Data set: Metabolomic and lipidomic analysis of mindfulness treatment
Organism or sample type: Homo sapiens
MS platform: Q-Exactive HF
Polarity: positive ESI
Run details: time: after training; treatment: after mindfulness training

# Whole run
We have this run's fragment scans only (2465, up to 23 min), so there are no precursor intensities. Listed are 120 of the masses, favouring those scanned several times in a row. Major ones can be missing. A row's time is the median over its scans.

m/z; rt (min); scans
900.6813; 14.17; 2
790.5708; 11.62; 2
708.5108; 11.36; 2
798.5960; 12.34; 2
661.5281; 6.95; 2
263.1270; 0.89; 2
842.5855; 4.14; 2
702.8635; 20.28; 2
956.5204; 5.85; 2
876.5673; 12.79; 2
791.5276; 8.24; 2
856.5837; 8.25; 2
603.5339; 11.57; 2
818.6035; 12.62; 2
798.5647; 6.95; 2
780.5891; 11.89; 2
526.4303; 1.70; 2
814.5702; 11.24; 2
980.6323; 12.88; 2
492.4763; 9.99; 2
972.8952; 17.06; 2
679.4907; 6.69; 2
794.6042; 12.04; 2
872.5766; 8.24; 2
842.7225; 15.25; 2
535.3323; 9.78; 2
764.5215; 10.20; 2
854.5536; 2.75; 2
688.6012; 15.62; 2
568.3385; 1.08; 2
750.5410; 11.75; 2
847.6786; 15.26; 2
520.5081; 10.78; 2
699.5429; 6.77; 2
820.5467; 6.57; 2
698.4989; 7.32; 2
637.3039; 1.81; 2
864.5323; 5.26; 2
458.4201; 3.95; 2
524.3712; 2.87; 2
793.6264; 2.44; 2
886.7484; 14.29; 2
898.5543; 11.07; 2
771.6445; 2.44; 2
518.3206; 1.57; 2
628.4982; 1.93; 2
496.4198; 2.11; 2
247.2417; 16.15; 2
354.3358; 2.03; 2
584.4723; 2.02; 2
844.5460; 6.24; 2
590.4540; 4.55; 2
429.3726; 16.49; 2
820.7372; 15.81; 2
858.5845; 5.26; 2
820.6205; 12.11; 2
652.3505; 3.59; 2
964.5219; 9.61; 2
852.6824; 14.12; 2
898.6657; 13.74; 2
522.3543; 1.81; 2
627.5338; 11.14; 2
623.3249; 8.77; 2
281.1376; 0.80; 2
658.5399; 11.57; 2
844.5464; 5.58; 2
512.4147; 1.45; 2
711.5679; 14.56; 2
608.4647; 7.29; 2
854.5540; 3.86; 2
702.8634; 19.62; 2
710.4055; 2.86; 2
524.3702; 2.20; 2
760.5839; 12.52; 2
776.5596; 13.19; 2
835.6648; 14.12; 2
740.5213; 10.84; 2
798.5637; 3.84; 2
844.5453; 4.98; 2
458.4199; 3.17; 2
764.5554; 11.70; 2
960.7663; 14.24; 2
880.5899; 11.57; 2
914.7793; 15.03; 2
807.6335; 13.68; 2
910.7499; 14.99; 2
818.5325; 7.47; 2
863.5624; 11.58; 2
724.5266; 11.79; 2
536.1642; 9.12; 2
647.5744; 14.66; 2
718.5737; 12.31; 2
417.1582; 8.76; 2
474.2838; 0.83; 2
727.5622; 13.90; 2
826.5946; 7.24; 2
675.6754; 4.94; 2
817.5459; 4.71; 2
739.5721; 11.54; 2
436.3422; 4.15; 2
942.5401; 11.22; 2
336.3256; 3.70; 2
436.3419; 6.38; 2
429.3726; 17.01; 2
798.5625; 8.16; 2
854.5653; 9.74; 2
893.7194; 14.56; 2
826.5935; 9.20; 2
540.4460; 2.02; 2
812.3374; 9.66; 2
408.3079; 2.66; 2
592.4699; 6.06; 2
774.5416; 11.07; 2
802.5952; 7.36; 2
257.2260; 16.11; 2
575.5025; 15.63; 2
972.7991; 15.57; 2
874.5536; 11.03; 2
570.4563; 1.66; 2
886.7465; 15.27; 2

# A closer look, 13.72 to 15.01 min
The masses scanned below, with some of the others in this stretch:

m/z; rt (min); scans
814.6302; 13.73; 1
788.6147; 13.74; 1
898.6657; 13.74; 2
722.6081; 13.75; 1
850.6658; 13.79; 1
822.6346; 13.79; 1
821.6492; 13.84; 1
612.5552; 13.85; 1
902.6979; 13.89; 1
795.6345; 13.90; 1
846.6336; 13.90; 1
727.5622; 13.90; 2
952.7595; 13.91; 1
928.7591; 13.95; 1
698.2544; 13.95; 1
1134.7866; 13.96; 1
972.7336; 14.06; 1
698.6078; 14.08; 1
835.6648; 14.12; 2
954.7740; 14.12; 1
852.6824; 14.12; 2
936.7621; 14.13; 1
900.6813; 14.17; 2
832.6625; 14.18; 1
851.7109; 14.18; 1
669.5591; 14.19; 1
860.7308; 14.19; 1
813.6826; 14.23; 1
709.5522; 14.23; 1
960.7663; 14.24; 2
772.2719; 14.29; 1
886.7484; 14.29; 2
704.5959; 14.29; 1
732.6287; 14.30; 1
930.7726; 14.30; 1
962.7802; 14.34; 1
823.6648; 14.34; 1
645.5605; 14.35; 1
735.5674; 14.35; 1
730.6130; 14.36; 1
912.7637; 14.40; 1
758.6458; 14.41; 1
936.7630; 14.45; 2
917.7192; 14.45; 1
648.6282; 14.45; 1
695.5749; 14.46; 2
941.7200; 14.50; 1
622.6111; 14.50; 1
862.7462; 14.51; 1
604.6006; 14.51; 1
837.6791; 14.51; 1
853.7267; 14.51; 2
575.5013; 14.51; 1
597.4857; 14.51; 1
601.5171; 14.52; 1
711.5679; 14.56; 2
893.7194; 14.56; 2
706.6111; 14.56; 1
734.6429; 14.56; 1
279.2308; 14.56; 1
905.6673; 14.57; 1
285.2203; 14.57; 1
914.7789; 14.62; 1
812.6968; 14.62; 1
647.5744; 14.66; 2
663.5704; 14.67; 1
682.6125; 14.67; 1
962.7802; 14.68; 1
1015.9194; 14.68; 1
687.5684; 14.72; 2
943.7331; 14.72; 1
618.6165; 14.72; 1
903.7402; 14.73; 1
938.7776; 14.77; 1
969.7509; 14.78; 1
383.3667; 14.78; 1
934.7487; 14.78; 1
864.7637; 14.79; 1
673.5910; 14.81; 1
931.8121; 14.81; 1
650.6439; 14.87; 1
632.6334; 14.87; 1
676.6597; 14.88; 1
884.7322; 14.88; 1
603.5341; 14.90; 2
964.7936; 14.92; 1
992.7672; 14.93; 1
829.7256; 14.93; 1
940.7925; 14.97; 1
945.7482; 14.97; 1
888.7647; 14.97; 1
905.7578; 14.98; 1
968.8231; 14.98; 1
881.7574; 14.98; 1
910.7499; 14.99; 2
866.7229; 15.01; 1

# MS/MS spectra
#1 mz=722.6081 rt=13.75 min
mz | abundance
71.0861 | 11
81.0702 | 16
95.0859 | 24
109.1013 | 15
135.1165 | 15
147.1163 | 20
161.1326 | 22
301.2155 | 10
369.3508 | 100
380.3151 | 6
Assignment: Small ions: 161.1326 C12H17+, 109.1013 C8H13+, 95.0859 C7H11+, 81.0702 C6H9+, 71.0861 C5H11+.

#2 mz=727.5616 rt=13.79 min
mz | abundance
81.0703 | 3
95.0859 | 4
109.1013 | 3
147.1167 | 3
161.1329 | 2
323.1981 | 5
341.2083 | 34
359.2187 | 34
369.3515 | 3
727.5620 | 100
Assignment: Assigned ions: 341.2083 C20H30NaO3+, 323.1981 C20H28NaO2+, 147.1167 C11H15+, 109.1013 C8H13+, 95.0859 C7H11+, 81.0703 C6H9+. Tentative composition C47H76NaO4+.

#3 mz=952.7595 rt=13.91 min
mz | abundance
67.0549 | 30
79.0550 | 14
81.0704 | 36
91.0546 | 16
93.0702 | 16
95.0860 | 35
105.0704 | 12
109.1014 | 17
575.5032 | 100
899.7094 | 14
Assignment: Small ions: 109.1014 C8H13+, 95.0860 C7H11+, 91.0546 C7H7+, 81.0704 C6H9+, 67.0549 C5H7+. Possible markers: 91.0546 (benzyl or tropylium).

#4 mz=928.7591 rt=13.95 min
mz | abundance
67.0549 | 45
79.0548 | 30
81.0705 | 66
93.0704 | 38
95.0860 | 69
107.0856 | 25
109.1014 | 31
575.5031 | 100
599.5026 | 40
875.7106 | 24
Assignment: Peaks explained: 575.5031 C37H67O4+, 95.0860 C7H11+, 81.0705 C6H9+, 67.0549 C5H7+. Tentative composition C57H102NO8+.

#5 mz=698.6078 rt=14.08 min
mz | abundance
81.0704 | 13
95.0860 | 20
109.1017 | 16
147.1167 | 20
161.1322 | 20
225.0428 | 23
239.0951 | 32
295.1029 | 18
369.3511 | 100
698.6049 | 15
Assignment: Peaks explained: 369.3511 C27H45+, 147.1167 C11H15+, 95.0860 C7H11+. Ion C45H80NO4+, likely [M+NH4]+ of C45H76O4; structure open.

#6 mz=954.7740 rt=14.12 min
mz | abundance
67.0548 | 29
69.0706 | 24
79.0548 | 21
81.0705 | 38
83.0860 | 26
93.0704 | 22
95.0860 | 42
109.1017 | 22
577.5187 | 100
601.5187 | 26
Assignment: Small ions: 95.0860 C7H11+, 83.0860 C6H11+, 81.0705 C6H9+, 69.0706 C5H9+, 67.0548 C5H7+.

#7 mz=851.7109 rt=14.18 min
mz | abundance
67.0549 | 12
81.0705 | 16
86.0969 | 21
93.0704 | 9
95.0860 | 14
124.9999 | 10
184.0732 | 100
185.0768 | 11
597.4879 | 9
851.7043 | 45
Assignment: Small ions: 95.0860 C7H11+, 93.0704 C7H9+, 86.0969 C5H12N+, 81.0705 C6H9+, 67.0549 C5H7+.

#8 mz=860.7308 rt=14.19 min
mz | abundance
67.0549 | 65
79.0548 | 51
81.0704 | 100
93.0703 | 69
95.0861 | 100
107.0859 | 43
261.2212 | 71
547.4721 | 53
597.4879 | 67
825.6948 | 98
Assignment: Mass differences fit H2O + NH3 to 825.6948. Small ions: 95.0861 C7H11+, 93.0703 C7H9+, 81.0704 C6H9+, 79.0548 C6H7+, 67.0549 C5H7+.

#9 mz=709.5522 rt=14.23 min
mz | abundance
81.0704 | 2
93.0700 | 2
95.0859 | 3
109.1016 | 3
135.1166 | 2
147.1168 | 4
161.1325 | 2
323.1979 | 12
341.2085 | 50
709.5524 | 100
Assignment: Small ions: 147.1168 C11H15+, 109.1016 C8H13+, 95.0859 C7H11+. Formula candidates: C42H78O6P+ 0.71. The first would be C42H77O6P as [M+H]+.

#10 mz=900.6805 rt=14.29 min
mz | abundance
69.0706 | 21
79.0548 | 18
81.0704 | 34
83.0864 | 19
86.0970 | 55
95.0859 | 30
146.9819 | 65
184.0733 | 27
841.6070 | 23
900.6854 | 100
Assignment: Probably PC O-44:5, C52H96NO7P, as [M+Na]+. This ion alone may not settle the call.

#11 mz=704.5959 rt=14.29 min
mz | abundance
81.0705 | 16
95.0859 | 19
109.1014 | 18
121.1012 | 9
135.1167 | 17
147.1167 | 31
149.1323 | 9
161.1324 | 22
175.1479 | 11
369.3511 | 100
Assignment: Fragment formulas: 369.3511 C27H45+, 161.1324 C12H17+, 147.1167 C11H15+, 135.1167 C10H15+, 109.1014 C8H13+, 95.0859 C7H11+. A weak lead: CE 20:5;O, C47H74O3, [M+NH4]+.

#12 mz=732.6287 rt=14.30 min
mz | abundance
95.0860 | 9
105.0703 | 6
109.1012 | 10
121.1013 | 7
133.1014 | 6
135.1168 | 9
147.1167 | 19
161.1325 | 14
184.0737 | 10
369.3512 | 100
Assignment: Fragments: 369.3512 C27H45+, 147.1167 C11H15+. A weak lead: CE 22:5;O, C49H78O3, [M+NH4]+.

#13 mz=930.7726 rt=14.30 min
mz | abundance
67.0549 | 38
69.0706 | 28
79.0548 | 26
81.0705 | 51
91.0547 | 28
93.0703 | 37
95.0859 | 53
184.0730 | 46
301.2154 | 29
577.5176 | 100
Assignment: Small ions: 95.0859 C7H11+, 93.0703 C7H9+, 81.0705 C6H9+, 69.0706 C5H9+, 67.0549 C5H7+.

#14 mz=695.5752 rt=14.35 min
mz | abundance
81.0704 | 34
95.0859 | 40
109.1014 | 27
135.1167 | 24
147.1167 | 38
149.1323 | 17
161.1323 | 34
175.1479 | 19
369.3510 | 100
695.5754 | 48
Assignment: Formula candidates: C49H75O2+ 0.76. The first would be C49H74O2 as [M+H]+. Assuming C49H75O2+: fragments: 369.3510 C27H45+, 147.1167 C11H15+, 95.0859 C7H11+.

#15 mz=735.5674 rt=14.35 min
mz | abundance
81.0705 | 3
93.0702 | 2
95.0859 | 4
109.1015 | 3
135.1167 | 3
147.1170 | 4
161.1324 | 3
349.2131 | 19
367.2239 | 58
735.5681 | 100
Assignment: Small ions: 147.1170 C11H15+, 135.1167 C10H15+, 95.0859 C7H11+, 81.0705 C6H9+.

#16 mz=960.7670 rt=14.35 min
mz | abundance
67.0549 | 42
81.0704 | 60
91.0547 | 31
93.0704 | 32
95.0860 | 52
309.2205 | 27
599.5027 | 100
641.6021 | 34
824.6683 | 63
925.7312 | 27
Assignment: Mass differences fit H2O + NH3 to 925.7312. Assigned product ions: 599.5027 C39H67O4+, 95.0860 C7H11+, 81.0704 C6H9+. Tentative composition C61H102NO7+.

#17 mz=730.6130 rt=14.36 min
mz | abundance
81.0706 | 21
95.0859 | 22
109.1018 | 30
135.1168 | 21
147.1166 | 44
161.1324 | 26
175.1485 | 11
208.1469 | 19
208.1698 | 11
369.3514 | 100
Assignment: Assigned ions: 369.3514 C27H45+, 147.1166 C11H15+. A weak lead: CE 22:6;O, C49H76O3, [M+NH4]+.

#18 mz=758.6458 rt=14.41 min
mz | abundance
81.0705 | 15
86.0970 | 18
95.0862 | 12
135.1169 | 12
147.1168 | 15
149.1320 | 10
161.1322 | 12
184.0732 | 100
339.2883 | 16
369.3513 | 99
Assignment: Small ions: 161.1322 C12H17+, 147.1168 C11H15+, 95.0862 C7H11+, 86.0970 C5H12N+, 81.0705 C6H9+.

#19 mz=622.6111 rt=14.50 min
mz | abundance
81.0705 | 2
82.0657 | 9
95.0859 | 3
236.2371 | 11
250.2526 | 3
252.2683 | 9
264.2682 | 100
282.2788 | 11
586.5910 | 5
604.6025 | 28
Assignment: Assigned ions: 604.6025 C40H78NO2+, 282.2788 C18H36NO+, 264.2682 C18H34N+, 252.2683 C17H34N+, 236.2371 C16H30N+, 82.0657 C5H8N+. Lipid: Cer 18:1;O2/22:0 (C40H79NO3, [M+H]+).

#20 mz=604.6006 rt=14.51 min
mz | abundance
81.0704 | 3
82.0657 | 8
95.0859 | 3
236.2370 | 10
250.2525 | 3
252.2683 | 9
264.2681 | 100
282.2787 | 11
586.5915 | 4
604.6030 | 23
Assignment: Appears at about the same time as scan 19, and together they fit one molecule, C40H79NO3, as [M+H]+ there and [M+H-H2O]+ here. That would make the ion C40H78NO2+.

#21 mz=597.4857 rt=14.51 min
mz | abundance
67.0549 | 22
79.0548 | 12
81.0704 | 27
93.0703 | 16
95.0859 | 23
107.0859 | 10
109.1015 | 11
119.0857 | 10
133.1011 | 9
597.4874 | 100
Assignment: Tentative composition C39H65O4+.

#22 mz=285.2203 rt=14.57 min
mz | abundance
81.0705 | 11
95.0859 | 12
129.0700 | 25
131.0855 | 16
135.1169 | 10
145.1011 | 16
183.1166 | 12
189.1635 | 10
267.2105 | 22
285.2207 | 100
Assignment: Mass differences fit H2O to 267.2105. Fragment formulas: 267.2105 C20H27+, 129.0700 C10H9+. A weak lead: FA 20:5, C20H30O2, [M+H-H2O]+.

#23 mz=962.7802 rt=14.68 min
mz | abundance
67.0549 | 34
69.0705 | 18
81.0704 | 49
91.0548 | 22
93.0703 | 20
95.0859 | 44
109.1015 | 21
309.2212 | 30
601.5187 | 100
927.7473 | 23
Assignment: Mass differences fit H2O + NH3 to 927.7473. Small ions: 109.1015 C8H13+, 95.0859 C7H11+, 91.0548 C7H7+, 81.0704 C6H9+, 67.0549 C5H7+. Possible markers: 91.0548 (benzyl or tropylium).

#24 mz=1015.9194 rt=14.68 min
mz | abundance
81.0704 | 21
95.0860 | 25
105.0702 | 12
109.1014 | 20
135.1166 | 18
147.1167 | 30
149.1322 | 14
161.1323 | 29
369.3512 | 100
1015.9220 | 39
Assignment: Small ions: 161.1323 C12H17+, 147.1167 C11H15+, 109.1014 C8H13+, 95.0860 C7H11+, 81.0704 C6H9+.

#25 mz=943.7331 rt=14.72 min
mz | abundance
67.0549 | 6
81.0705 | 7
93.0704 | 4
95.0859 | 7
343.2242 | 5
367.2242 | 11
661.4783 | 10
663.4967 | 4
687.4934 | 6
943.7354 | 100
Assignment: Small ions: 95.0859 C7H11+, 93.0704 C7H9+, 81.0705 C6H9+, 67.0549 C5H7+.

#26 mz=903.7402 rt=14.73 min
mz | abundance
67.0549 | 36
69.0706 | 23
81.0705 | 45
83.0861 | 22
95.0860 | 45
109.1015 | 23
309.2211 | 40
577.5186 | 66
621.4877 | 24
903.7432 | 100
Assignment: Assigned ions: 577.5186 C37H69O4+, 95.0860 C7H11+, 81.0705 C6H9+. Tentative composition C59H99O6+.

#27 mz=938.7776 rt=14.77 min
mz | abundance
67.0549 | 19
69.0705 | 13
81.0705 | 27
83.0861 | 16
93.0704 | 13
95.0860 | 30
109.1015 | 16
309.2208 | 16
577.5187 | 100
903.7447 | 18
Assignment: Mass differences fit H2O + NH3 to 903.7447. Tentative composition C57H105NNaO7+. This ion alone may not settle the call.

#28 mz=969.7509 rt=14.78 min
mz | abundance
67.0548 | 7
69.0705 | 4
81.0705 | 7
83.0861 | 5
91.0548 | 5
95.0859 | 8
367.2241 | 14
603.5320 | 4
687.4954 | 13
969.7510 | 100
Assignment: Small ions: 95.0859 C7H11+, 91.0548 C7H7+, 83.0861 C6H11+, 81.0705 C6H9+, 67.0548 C5H7+. Possible markers: 91.0548 (benzyl or tropylium).

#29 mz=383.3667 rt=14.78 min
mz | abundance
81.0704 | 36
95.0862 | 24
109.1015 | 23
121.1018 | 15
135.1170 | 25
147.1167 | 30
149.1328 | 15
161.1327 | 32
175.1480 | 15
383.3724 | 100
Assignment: Formula candidates: C28H47+ 0.89. Assuming C28H47+: peaks explained: 161.1327 C12H17+, 147.1167 C11H15+, 135.1170 C10H15+, 81.0704 C6H9+.

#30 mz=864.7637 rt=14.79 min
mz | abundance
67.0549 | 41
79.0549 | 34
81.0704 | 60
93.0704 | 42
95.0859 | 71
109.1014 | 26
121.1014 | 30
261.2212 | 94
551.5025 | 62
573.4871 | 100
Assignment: Assigned product ions: 551.5025 C35H67O4+, 261.2212 C18H29O+, 95.0859 C7H11+, 81.0704 C6H9+. Tentative composition C53H102NO7+.

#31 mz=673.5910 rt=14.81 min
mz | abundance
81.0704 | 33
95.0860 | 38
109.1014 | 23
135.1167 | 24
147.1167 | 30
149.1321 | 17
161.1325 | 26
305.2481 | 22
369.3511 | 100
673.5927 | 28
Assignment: Assigned ions: 369.3511 C27H45+, 147.1167 C11H15+, 95.0860 C7H11+, 81.0704 C6H9+. Probably CE 20:4, C47H76O2, as [M+H]+.

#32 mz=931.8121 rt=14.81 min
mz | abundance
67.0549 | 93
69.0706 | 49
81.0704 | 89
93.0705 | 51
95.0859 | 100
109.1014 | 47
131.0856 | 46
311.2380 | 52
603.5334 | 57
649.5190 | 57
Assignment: Small ions: 95.0859 C7H11+, 93.0705 C7H9+, 81.0704 C6H9+, 69.0706 C5H9+, 67.0549 C5H7+.

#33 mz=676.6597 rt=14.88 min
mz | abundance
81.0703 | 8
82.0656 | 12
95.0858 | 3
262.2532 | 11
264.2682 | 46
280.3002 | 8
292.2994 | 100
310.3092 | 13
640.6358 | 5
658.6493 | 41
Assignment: Assigned product ions: 292.2994 C20H38N+, 264.2682 C18H34N+. A weak lead: Cer 44:2;O2, C44H85NO3, [M+H]+.

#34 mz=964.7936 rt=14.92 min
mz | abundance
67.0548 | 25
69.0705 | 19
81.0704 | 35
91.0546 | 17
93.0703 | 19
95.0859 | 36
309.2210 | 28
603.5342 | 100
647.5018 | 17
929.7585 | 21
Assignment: Mass differences fit H2O + NH3 to 929.7585. Small ions: 95.0859 C7H11+, 93.0703 C7H9+, 81.0704 C6H9+, 69.0705 C5H9+, 67.0548 C5H7+.

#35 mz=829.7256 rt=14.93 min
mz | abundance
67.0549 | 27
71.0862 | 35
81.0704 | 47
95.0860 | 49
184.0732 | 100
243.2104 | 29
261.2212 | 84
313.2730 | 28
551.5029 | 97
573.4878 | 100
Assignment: Small ions: 95.0860 C7H11+, 81.0704 C6H9+, 71.0862 C5H11+, 67.0549 C5H7+.

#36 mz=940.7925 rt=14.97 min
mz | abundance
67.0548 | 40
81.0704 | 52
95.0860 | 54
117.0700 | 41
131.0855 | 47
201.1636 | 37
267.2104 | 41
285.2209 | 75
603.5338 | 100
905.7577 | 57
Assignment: Mass differences fit H2O + NH3 to 905.7577. Small ions: 131.0855 C10H11+, 117.0700 C9H9+, 95.0860 C7H11+, 81.0704 C6H9+, 67.0548 C5H7+.

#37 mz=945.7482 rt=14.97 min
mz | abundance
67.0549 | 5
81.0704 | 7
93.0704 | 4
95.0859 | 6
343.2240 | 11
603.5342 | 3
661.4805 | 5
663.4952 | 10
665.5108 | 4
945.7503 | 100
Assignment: Small ions: 95.0859 C7H11+, 93.0704 C7H9+, 81.0704 C6H9+, 67.0549 C5H7+.

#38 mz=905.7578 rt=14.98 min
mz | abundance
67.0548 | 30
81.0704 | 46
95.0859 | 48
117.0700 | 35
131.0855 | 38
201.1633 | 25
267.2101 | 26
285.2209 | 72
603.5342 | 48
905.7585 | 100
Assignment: Fragment formulas: 603.5342 C39H71O4+, 285.2209 C20H29O+, 131.0855 C10H11+, 117.0700 C9H9+, 95.0859 C7H11+, 81.0704 C6H9+. Tentative composition C59H101O6+.

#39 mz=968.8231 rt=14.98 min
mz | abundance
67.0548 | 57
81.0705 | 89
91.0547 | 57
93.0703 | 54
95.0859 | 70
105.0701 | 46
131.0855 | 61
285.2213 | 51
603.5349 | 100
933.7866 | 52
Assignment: Small ions: 131.0855 C10H11+, 95.0859 C7H11+, 91.0547 C7H7+, 81.0705 C6H9+, 67.0548 C5H7+. Possible markers: 91.0547 (benzyl or tropylium).

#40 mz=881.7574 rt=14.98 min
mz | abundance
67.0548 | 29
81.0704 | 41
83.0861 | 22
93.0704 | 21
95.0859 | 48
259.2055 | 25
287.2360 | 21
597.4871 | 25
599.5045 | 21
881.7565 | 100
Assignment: Small ions: 95.0859 C7H11+, 93.0704 C7H9+, 83.0861 C6H11+, 81.0704 C6H9+, 67.0548 C5H7+.

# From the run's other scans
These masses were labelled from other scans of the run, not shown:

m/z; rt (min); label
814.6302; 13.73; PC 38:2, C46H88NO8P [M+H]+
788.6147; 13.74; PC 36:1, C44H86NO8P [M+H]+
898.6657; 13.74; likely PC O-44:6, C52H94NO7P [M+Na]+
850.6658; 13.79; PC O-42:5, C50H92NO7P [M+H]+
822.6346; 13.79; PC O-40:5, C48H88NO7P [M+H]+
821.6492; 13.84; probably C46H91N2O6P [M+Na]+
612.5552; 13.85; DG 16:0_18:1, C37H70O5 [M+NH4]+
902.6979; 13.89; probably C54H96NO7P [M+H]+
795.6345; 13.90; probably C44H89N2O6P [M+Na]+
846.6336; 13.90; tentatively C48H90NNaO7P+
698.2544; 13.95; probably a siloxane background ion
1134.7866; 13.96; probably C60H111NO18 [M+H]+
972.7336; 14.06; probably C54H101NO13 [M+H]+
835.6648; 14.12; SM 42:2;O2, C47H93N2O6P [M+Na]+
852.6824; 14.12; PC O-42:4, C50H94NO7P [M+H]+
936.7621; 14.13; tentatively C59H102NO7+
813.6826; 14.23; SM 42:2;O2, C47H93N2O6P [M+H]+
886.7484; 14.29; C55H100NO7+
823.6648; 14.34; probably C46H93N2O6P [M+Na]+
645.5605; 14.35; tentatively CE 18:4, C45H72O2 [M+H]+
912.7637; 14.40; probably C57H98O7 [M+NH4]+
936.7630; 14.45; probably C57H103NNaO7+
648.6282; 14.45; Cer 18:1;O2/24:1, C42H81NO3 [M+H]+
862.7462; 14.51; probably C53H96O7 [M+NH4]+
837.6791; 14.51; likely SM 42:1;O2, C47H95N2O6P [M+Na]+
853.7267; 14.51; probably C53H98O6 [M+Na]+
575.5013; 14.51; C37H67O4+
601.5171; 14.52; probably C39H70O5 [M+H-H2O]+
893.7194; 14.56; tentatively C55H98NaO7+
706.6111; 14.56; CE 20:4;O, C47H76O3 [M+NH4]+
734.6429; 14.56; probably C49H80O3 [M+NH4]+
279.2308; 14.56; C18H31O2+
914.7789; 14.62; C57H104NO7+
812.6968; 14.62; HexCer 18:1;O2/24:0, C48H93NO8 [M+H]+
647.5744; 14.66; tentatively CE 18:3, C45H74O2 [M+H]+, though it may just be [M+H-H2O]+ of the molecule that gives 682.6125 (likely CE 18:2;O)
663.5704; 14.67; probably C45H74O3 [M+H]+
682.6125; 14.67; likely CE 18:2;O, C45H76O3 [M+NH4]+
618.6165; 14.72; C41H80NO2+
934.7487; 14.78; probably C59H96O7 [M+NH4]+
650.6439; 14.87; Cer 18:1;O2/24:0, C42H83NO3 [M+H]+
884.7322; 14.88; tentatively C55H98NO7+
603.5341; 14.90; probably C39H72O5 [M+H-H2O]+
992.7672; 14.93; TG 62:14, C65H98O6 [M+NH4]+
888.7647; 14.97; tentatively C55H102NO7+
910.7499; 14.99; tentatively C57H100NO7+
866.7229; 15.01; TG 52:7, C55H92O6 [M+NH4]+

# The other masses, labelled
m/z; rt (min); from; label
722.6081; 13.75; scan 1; unknown
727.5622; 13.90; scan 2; tentatively C47H76NaO4+
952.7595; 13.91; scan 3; unknown
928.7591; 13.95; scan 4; tentatively C57H102NO8+
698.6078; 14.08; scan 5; probably C45H76O4 [M+NH4]+
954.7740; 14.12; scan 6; unknown
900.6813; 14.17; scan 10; likely PC O-44:5, C52H96NO7P [M+Na]+
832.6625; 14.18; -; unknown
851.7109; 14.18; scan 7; unknown
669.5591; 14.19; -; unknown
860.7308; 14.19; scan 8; unknown
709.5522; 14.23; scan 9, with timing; probably [M+Na]+ of the molecule that gives 704.5959 (tentatively CE 20:5;O)
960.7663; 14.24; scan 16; tentatively C61H102NO7+
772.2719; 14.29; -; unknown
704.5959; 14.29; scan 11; tentatively CE 20:5;O, C47H74O3 [M+NH4]+
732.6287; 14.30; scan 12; tentatively CE 22:5;O, C49H78O3 [M+NH4]+
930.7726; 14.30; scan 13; unknown
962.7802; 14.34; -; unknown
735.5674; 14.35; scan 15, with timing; probably [M+Na]+ of the molecule that gives 730.6130 (tentatively CE 22:6;O)
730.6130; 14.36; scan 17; tentatively CE 22:6;O, C49H76O3 [M+NH4]+
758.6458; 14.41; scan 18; unknown
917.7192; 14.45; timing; probably [M+Na]+ of the molecule that gives 912.7637 (C57H98O7)
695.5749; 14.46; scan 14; unknown
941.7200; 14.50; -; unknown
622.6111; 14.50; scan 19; Cer 18:1;O2/22:0, C40H79NO3 [M+H]+
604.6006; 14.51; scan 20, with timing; probably [M+H-H2O]+ of the molecule that gives 622.6111 (Cer 18:1;O2/22:0)
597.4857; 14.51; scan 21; tentatively C39H65O4+
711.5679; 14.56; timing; probably [M+Na]+ of the molecule that gives 706.6111 (CE 20:4;O)
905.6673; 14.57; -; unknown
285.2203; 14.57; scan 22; tentatively FA 20:5, C20H30O2 [M+H-H2O]+
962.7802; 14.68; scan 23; unknown
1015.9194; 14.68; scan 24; unknown
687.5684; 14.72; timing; probably [M+Na]+ of the molecule that gives 682.6125 (likely CE 18:2;O)
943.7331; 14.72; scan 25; unknown
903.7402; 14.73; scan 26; tentatively C59H99O6+
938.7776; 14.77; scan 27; tentatively C57H105NNaO7+
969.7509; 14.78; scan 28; unknown
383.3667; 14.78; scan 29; unknown
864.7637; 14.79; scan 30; tentatively C53H102NO7+
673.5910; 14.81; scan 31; likely CE 20:4, C47H76O2 [M+H]+
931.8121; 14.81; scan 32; unknown
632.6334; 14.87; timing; probably [M+H-H2O]+ of the molecule that gives 650.6439 (Cer 18:1;O2/24:0)
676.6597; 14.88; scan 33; tentatively Cer 44:2;O2, C44H85NO3 [M+H]+
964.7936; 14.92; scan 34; unknown
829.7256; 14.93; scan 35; unknown
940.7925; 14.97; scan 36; unknown
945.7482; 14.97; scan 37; unknown
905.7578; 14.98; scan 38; tentatively C59H101O6+
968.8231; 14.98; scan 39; unknown
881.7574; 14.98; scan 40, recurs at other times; unknown (perhaps background, or a peak's tail)

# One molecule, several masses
- At 14.29 min, 2 masses probably come from one molecule, tentatively CE 20:5;O (C47H74O3): 704.5959 [M+NH4]+ and 709.5522 [M+Na]+.
- At 14.36 min, 2 masses probably come from one molecule, tentatively CE 22:6;O (C49H76O3): 730.6130 [M+NH4]+ and 735.5674 [M+Na]+.
- At 14.40 min, 2 masses probably come from one molecule, C57H98O7: 912.7637 [M+NH4]+ and 917.7192 [M+Na]+.
- At 14.50 min, 2 masses probably come from one molecule, Cer 18:1;O2/22:0 (C40H79NO3): 622.6111 [M+H]+ and 604.6006 [M+H-H2O]+.
- At 14.56 min, 2 masses probably come from one molecule, CE 20:4;O (C47H76O3): 706.6111 [M+NH4]+ and 711.5679 [M+Na]+.
- At 14.67 min, 2 masses probably come from one molecule, likely CE 18:2;O (C45H76O3): 682.6125 [M+NH4]+ and 687.5684 [M+Na]+.
- At 14.87 min, 2 masses probably come from one molecule, Cer 18:1;O2/24:0 (C42H83NO3): 650.6439 [M+H]+ and 632.6334 [M+H-H2O]+.